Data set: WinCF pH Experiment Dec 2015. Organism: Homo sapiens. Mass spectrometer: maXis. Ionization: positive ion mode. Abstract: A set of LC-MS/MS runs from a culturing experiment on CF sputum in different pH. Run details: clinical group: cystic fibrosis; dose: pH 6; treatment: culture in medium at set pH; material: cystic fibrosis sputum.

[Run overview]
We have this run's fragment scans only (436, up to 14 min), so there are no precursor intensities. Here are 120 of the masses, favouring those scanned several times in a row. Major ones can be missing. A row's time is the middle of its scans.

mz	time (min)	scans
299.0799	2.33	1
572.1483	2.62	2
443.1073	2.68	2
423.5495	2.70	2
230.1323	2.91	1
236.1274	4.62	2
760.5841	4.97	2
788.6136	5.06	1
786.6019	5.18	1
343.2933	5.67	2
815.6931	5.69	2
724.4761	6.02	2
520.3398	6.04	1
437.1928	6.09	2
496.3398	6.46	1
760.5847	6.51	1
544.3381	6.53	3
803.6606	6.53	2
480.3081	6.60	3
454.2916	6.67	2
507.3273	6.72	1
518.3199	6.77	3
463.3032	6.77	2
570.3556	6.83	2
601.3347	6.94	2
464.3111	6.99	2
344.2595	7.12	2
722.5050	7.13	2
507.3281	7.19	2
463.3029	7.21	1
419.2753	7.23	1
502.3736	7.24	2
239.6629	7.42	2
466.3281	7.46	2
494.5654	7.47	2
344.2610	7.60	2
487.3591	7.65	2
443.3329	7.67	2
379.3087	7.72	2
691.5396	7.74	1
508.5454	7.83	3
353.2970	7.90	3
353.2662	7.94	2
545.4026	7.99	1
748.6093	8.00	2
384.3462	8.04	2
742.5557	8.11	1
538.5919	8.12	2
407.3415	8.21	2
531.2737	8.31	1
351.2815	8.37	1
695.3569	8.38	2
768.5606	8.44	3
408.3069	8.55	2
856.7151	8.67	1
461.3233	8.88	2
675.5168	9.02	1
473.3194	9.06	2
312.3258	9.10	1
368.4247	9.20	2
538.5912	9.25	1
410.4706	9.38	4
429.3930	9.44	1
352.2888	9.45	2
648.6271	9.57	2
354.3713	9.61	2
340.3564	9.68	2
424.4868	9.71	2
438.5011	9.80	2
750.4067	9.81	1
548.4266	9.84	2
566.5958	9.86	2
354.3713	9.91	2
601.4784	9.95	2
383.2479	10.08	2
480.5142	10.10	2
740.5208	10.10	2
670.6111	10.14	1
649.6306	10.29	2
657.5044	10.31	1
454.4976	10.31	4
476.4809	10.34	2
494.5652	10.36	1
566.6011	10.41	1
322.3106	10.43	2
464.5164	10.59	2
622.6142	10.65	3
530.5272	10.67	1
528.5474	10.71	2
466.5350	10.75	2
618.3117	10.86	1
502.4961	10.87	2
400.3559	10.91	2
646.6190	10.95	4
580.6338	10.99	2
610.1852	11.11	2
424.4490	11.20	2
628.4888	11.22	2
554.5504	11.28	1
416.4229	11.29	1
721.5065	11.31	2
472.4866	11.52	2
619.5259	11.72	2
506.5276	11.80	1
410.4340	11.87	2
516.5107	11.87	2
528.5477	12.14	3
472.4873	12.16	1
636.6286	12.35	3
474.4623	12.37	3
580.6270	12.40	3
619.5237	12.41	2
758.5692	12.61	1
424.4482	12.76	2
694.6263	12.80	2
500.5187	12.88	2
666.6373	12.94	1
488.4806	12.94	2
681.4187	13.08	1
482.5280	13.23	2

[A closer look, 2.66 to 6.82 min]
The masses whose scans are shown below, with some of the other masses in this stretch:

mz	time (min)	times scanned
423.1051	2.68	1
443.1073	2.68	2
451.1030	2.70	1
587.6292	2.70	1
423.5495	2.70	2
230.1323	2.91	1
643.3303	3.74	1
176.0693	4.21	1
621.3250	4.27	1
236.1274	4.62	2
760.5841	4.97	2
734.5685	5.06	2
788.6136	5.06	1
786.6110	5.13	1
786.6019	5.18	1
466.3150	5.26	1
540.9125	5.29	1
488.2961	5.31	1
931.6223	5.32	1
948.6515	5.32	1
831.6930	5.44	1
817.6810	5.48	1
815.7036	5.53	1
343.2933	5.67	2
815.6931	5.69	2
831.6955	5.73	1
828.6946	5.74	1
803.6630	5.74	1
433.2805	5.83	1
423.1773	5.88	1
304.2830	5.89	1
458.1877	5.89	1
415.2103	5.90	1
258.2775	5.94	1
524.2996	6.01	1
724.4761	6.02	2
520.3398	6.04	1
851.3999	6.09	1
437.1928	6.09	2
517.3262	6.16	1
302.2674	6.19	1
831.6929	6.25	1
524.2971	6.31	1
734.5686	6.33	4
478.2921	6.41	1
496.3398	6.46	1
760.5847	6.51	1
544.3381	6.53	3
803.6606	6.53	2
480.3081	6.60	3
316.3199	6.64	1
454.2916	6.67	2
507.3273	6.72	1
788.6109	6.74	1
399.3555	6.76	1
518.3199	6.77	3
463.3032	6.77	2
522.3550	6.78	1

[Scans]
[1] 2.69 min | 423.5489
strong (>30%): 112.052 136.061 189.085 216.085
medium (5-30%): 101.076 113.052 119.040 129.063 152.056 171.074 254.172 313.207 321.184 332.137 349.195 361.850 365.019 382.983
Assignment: Not annotated.

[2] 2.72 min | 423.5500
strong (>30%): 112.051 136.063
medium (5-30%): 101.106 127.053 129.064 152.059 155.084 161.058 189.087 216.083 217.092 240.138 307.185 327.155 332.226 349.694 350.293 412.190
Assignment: Small ions: 155.084 C12H11+, 101.106 C5H13N2+.

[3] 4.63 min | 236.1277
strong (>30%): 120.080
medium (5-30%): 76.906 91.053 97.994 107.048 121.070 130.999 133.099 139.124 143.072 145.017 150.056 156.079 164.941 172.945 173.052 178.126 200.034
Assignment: Tentative composition C13H18NO3+. Much of the strong signal is not assigned to this ion.

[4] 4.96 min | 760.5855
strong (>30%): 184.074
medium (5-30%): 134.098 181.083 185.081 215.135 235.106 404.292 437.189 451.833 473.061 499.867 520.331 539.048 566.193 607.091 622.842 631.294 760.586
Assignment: Composition C42H83NO8P+; not identified further. A better scan would help confirm this.

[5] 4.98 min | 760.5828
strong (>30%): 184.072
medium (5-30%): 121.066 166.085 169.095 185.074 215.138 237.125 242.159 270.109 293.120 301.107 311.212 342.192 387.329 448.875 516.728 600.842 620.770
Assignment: [M+H]+ of PC 34:1, C42H82NO8P (rule-based lipid annotation).
Peak formulas, by exact mass: m/z 166.085 C9H12NO2+; m/z 237.125 C10H22O4P+; m/z 270.109 C9H21NO6P+

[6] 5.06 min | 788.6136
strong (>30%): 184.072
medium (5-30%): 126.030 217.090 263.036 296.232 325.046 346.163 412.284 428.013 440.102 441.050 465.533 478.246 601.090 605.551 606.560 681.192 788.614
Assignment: [M+H]+ of PC 36:1, C44H86NO8P (rule-based lipid annotation).
Peak formulas, by exact mass: m/z 126.030 C2H9NO3P+; m/z 296.232 C14H35NO3P+; m/z 412.284 C26H38NO3+; m/z 788.614 C44H87NO8P+ (precursor)

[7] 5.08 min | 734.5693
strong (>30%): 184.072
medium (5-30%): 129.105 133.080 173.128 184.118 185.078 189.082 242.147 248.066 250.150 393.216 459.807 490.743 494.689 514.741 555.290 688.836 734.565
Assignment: Lipid: PC 32:0 (C40H80NO8P, [M+H]+).
Peak formulas, by exact mass: m/z 248.066 C9H15NO5P+; m/z 393.216 C22H34O4P+; m/z 734.565 C40H81NO8P+ (precursor)

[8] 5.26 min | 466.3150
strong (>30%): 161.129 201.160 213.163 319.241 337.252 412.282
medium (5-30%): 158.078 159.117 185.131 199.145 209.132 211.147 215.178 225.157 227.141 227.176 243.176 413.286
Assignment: glycocholic acid, CC(CCC(=O)NCC(=O)O)C1CCC2C3C(O)CC4CC(O)CCC4(C)C3CC(O)C12C or a close isomer (C26H43NO6, [M+H]+). (p = 0.98). Class: Steroids and steroid derivatives.
Peak formulas, by exact mass: m/z 159.117 C12H15+; m/z 185.131 C14H17+; m/z 209.132 C16H17+; m/z 211.147 C16H19+; m/z 213.163 C16H21+; m/z 215.178 C16H23+; m/z 227.141 C16H19O+; m/z 319.241 C24H31+; m/z 337.252 C24H33O+; m/z 412.282 C26H38NO3+ (loss of 3 H2O)
Chance of each structure for C26H43NO6 [M+H]+: glycocholic acid, CC(CCC(=O)NCC(=O)O)C1CCC2C3C(O)CC4CC(O)CCC4(C)C3CC(O)C12C, p=0.44; CC(CCC(=O)NCC(=O)O)C1CCC2C3CC(O)C4CC(O)CCC4(C)C3CC(O)C12C, p=0.17; CC(CCC(=O)NCC(=O)O)C1CCC2C3(O)CCC4CC(O)CCC4(C)C3CC(O)C12C, p=0.09; none of these, p=0.30

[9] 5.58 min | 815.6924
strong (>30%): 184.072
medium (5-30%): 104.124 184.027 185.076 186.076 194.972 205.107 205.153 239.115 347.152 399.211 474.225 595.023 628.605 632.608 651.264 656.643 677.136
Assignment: SM 42:1;O2, C47H95N2O6P, [M+H]+; sphingomyelin by its class-specific fragments.
Peak formulas, by exact mass: m/z 205.153 C9H21N2O3+

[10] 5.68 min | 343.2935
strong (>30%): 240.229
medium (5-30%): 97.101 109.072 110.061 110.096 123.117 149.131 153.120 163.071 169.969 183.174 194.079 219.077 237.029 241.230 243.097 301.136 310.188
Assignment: Composition C19H39N2O3+; not identified further. Much of the strong signal is not assigned to this ion.

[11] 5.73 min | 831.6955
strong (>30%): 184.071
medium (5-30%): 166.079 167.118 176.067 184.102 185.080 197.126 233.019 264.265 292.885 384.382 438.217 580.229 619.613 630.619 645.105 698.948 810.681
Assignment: Tentative composition C47H96N2O7P+. A better scan would help confirm this. (p = 0.60).
Peak formulas, by exact mass: m/z 185.080 C9H13O4+; m/z 197.126 C10H17N2O2+; m/z 384.382 C24H50NO2+; m/z 630.619 C42H80NO2+

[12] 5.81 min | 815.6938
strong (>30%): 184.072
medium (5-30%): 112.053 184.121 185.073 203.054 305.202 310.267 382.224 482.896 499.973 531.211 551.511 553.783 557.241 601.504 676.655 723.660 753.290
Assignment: [M+H]+ of SM 42:1;O2, C47H95N2O6P (rule-based lipid annotation). Only the total of carbons and double bonds is known.
Peak formulas, by exact mass: m/z 551.511 C34H67N2O3+; m/z 601.504 C34H70N2O4P+; m/z 676.655 C44H86NO3+

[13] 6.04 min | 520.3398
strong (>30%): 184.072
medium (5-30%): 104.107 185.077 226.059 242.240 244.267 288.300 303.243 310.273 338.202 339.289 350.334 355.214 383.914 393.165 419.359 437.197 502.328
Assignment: Level 3: LPC 18:2 | C26H50NO7P | [M+H]+.
Peak formulas, by exact mass: m/z 104.107 C5H14NO+; m/z 310.273 C19H36NO2+; m/z 339.289 C21H39O3+; m/z 502.328 C26H49NO6P+ (loss of H2O)

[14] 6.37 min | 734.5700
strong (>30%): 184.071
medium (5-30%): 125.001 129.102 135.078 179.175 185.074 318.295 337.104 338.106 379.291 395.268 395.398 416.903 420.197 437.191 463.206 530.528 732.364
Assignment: Tentative composition C40H81NO8P+. (p = 0.69). Class: Glycerophospholipids.
Peak formulas, by exact mass: m/z 395.268 C23H40O3P+; m/z 530.528 C36H68NO+

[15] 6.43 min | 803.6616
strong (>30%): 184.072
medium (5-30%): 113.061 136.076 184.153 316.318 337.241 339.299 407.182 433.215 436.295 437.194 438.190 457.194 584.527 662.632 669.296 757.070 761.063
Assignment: A weak lead: SM 40:1;O3, C45H91N2O7P, [M+H]+. A better scan would help confirm this. (p = 0.64).
Peak formulas, by exact mass: m/z 136.076 C8H10NO+; m/z 316.318 C19H42NO2+; m/z 339.299 C20H39N2O2+; m/z 436.295 C25H43NO3P+

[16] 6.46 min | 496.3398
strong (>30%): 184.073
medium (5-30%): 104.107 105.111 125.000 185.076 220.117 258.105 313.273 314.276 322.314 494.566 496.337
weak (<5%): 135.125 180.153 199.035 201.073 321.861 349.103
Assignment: Lipid: LPC 16:0 (C24H50NO7P, [M+H]+).
Peak formulas, by exact mass: m/z 104.107 C5H14NO+; m/z 125.000 C2H6O4P+; m/z 199.035 C5H12O6P+; m/z 313.273 C19H37O3+; m/z 496.337 C24H51NO7P+ (precursor)

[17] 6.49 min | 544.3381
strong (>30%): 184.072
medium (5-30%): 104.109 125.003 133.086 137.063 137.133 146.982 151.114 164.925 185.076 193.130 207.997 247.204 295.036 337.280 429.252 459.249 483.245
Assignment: Tentative composition C28H51NO7P+. (p = 0.58). Class: Glycerophospholipids.
Peak formulas, by exact mass: m/z 137.133 C10H17+; m/z 146.982 C4H4O4P+; m/z 247.204 C17H27O+; m/z 429.252 C26H38O3P+; m/z 459.249 C23H40O7P+ (loss of C5H11N)

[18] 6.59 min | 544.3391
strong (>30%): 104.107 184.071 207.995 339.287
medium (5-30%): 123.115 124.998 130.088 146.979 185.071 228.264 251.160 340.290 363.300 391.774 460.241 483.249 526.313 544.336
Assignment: Ion C28H51NO7P+, likely [M+H]+ of C28H50NO7P; structure open. (p = 0.78). Class: Glycerophospholipids. A better scan would help confirm this.
Peak formulas, by exact mass: m/z 104.107 C5H14NO+; m/z 339.287 C21H39O3+; m/z 363.300 C20H44O3P+; m/z 460.241 C22H39NO7P+ (loss of C6H12); m/z 544.336 C28H51NO7P+ (precursor)

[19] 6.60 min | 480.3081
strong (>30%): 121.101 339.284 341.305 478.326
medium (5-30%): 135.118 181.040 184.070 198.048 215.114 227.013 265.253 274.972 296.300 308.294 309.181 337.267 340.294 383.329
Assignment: Composition C23H47NO7P+; not identified further. A better scan would help confirm this.

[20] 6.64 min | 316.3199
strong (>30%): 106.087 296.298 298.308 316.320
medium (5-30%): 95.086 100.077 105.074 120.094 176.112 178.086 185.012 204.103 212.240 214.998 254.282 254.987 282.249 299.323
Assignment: Tentative composition C19H42NO2+. Much of the strong signal is not assigned to this ion.

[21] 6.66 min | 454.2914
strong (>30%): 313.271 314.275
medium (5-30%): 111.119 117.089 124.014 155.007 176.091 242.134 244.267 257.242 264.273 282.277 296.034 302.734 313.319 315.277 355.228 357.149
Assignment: Tentative composition C21H45NO7P+. (p = 0.58). Class: Glycerophospholipids.
Peak formulas, by exact mass: m/z 117.089 C6H13O2+; m/z 124.014 C2H7NO3P+; m/z 176.091 C7H14NO4+; m/z 282.277 C18H36NO+; m/z 313.271 C19H37O3+

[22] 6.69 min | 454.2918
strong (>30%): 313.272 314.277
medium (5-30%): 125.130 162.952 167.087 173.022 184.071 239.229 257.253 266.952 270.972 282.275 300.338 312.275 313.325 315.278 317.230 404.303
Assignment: Tentative composition C21H45NO7P+. (p = 0.76). Class: Glycerophospholipids.
Peak formulas, by exact mass: m/z 313.272 C19H37O3+

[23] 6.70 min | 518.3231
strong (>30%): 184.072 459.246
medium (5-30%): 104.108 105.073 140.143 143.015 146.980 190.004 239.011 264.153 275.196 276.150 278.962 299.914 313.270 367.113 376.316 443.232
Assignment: Composition C26H49NO7P+; not identified further. A better scan would help confirm this.

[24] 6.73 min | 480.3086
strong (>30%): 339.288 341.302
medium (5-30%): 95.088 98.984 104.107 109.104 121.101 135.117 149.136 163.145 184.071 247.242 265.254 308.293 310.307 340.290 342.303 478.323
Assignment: Composition C23H47NO7P+; not identified further. (p = 0.92). Class: Glycerophospholipids. A better scan would help confirm this.
Peak formulas, by exact mass: m/z 98.984 H4O4P+; m/z 104.107 C5H14NO+; m/z 121.101 C9H13+; m/z 135.117 C10H15+; m/z 247.242 C18H31+; m/z 308.293 C20H38NO+; m/z 339.288 C21H39O3+; m/z 341.302 C21H41O3+

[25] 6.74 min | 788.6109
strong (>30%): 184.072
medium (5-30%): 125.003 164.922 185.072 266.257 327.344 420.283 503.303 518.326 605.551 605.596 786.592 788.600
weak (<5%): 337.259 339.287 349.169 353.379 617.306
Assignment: phosphatidylcholine; PC 36:1; C44H86NO8P; [M+H]+.
Peak formulas, by exact mass: m/z 339.287 C21H39O3+

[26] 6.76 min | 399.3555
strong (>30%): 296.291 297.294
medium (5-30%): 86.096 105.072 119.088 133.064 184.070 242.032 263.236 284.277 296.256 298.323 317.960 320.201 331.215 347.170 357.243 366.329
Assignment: Ion C23H47N2O3+, likely [M+H]+ of C23H46N2O3; structure open. Much of the strong signal is not assigned to this ion.

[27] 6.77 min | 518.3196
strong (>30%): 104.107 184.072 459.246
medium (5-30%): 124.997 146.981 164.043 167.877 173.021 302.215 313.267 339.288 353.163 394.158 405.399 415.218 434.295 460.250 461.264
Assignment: Tentative composition C24H50NNaO7P+. (p = 0.81). Class: Glycerophospholipids.
Peak formulas, by exact mass: m/z 104.107 C5H14NO+; m/z 146.981 C2H5NaO4P+; m/z 339.288 C21H39O3+; m/z 415.218 C19H37NaO6P+; m/z 459.246 C21H41NaO7P+ (loss of C3H9N); m/z 461.264 C21H43NaO7P+ (loss of C3H7N)

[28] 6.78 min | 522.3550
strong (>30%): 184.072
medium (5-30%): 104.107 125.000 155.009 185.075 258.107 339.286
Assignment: Fragments are those of a lysophosphatidylcholine. Mass fits LPC 18:1, C26H52NO7P, as [M+H]+.
Peak formulas, by exact mass: m/z 104.107 C5H14NO+; m/z 125.000 C2H6O4P+; m/z 155.009 C3H8O5P+; m/z 339.286 C21H39O3+

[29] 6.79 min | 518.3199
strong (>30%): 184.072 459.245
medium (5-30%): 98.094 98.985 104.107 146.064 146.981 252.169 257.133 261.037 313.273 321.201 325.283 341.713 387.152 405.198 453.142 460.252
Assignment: Tentative composition C24H50NNaO7P+. A better scan would help confirm this. (p = 0.79).
Peak formulas, by exact mass: m/z 104.107 C5H14NO+; m/z 146.981 C2H5NaO4P+; m/z 313.273 C19H37O3+; m/z 405.198 C17H35NaO7P+; m/z 459.245 C21H41NaO7P+ (loss of C3H9N)

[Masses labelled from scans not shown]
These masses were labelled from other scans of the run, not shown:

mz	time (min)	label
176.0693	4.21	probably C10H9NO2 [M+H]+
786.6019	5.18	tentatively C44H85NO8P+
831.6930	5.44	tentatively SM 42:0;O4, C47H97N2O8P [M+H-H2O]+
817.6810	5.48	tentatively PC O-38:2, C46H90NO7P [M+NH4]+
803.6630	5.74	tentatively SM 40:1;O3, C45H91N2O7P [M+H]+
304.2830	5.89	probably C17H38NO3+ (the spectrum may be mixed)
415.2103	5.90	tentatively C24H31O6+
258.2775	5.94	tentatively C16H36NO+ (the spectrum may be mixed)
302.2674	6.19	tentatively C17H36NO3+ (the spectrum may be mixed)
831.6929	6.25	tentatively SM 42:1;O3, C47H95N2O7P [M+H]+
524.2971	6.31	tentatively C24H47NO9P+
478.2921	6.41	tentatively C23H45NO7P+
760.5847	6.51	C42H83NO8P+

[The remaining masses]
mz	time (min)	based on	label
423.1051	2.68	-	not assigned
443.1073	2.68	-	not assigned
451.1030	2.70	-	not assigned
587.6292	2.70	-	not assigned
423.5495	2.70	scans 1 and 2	not assigned
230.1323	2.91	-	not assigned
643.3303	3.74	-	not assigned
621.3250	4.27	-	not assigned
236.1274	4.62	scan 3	tentatively C13H18NO3+ (the spectrum may be mixed)
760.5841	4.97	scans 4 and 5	PC 34:1, C42H82NO8P [M+H]+
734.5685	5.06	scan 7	PC 32:0, C40H80NO8P [M+H]+
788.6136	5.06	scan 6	PC 36:1, C44H86NO8P [M+H]+
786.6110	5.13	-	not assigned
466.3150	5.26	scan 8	glycocholic acid or an isomer, C26H43NO6 [M+H]+
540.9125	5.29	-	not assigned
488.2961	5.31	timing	probably [M+Na]+ of the molecule that gives 466.3150 (glycocholic acid or an isomer)
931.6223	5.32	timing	probably [2M+H]+ of the molecule that gives 466.3150 (glycocholic acid or an isomer)
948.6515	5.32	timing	probably [2M+NH4]+ of the molecule that gives 466.3150 (glycocholic acid or an isomer)
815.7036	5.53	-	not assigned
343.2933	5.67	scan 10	probably C19H39N2O3+ (the spectrum may be mixed)
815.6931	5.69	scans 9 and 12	SM 42:1;O2, C47H95N2O6P [M+H]+
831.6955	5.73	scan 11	tentatively C47H96N2O7P+
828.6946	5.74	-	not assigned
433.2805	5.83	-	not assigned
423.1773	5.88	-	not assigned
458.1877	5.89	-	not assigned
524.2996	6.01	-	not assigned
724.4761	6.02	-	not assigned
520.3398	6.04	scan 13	LPC 18:2, C26H50NO7P [M+H]+
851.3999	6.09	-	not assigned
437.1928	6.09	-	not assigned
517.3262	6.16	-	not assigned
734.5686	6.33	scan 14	tentatively C40H81NO8P+
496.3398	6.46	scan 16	LPC 16:0, C24H50NO7P [M+H]+
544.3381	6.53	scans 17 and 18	probably C28H50NO7P [M+H]+
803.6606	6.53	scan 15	tentatively SM 40:1;O3, C45H91N2O7P [M+H]+
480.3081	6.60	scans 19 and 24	probably C23H47NO7P+
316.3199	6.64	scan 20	tentatively C19H42NO2+ (the spectrum may be mixed)
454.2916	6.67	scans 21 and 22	tentatively C21H45NO7P+
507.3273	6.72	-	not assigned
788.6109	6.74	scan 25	PC 36:1, C44H86NO8P [M+H]+
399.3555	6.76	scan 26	probably C23H46N2O3 [M+H]+ (the spectrum may be mixed)
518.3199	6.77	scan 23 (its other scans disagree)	probably C26H49NO7P+
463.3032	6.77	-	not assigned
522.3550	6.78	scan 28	LPC 18:1, C26H52NO7P [M+H]+

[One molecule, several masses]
- At 5.26 min, 4 masses probably come from one molecule, glycocholic acid or an isomer (C26H43NO6): 466.3150 [M+H]+, 488.2961 [M+Na]+, 931.6223 [2M+H]+ and 948.6515 [2M+NH4]+.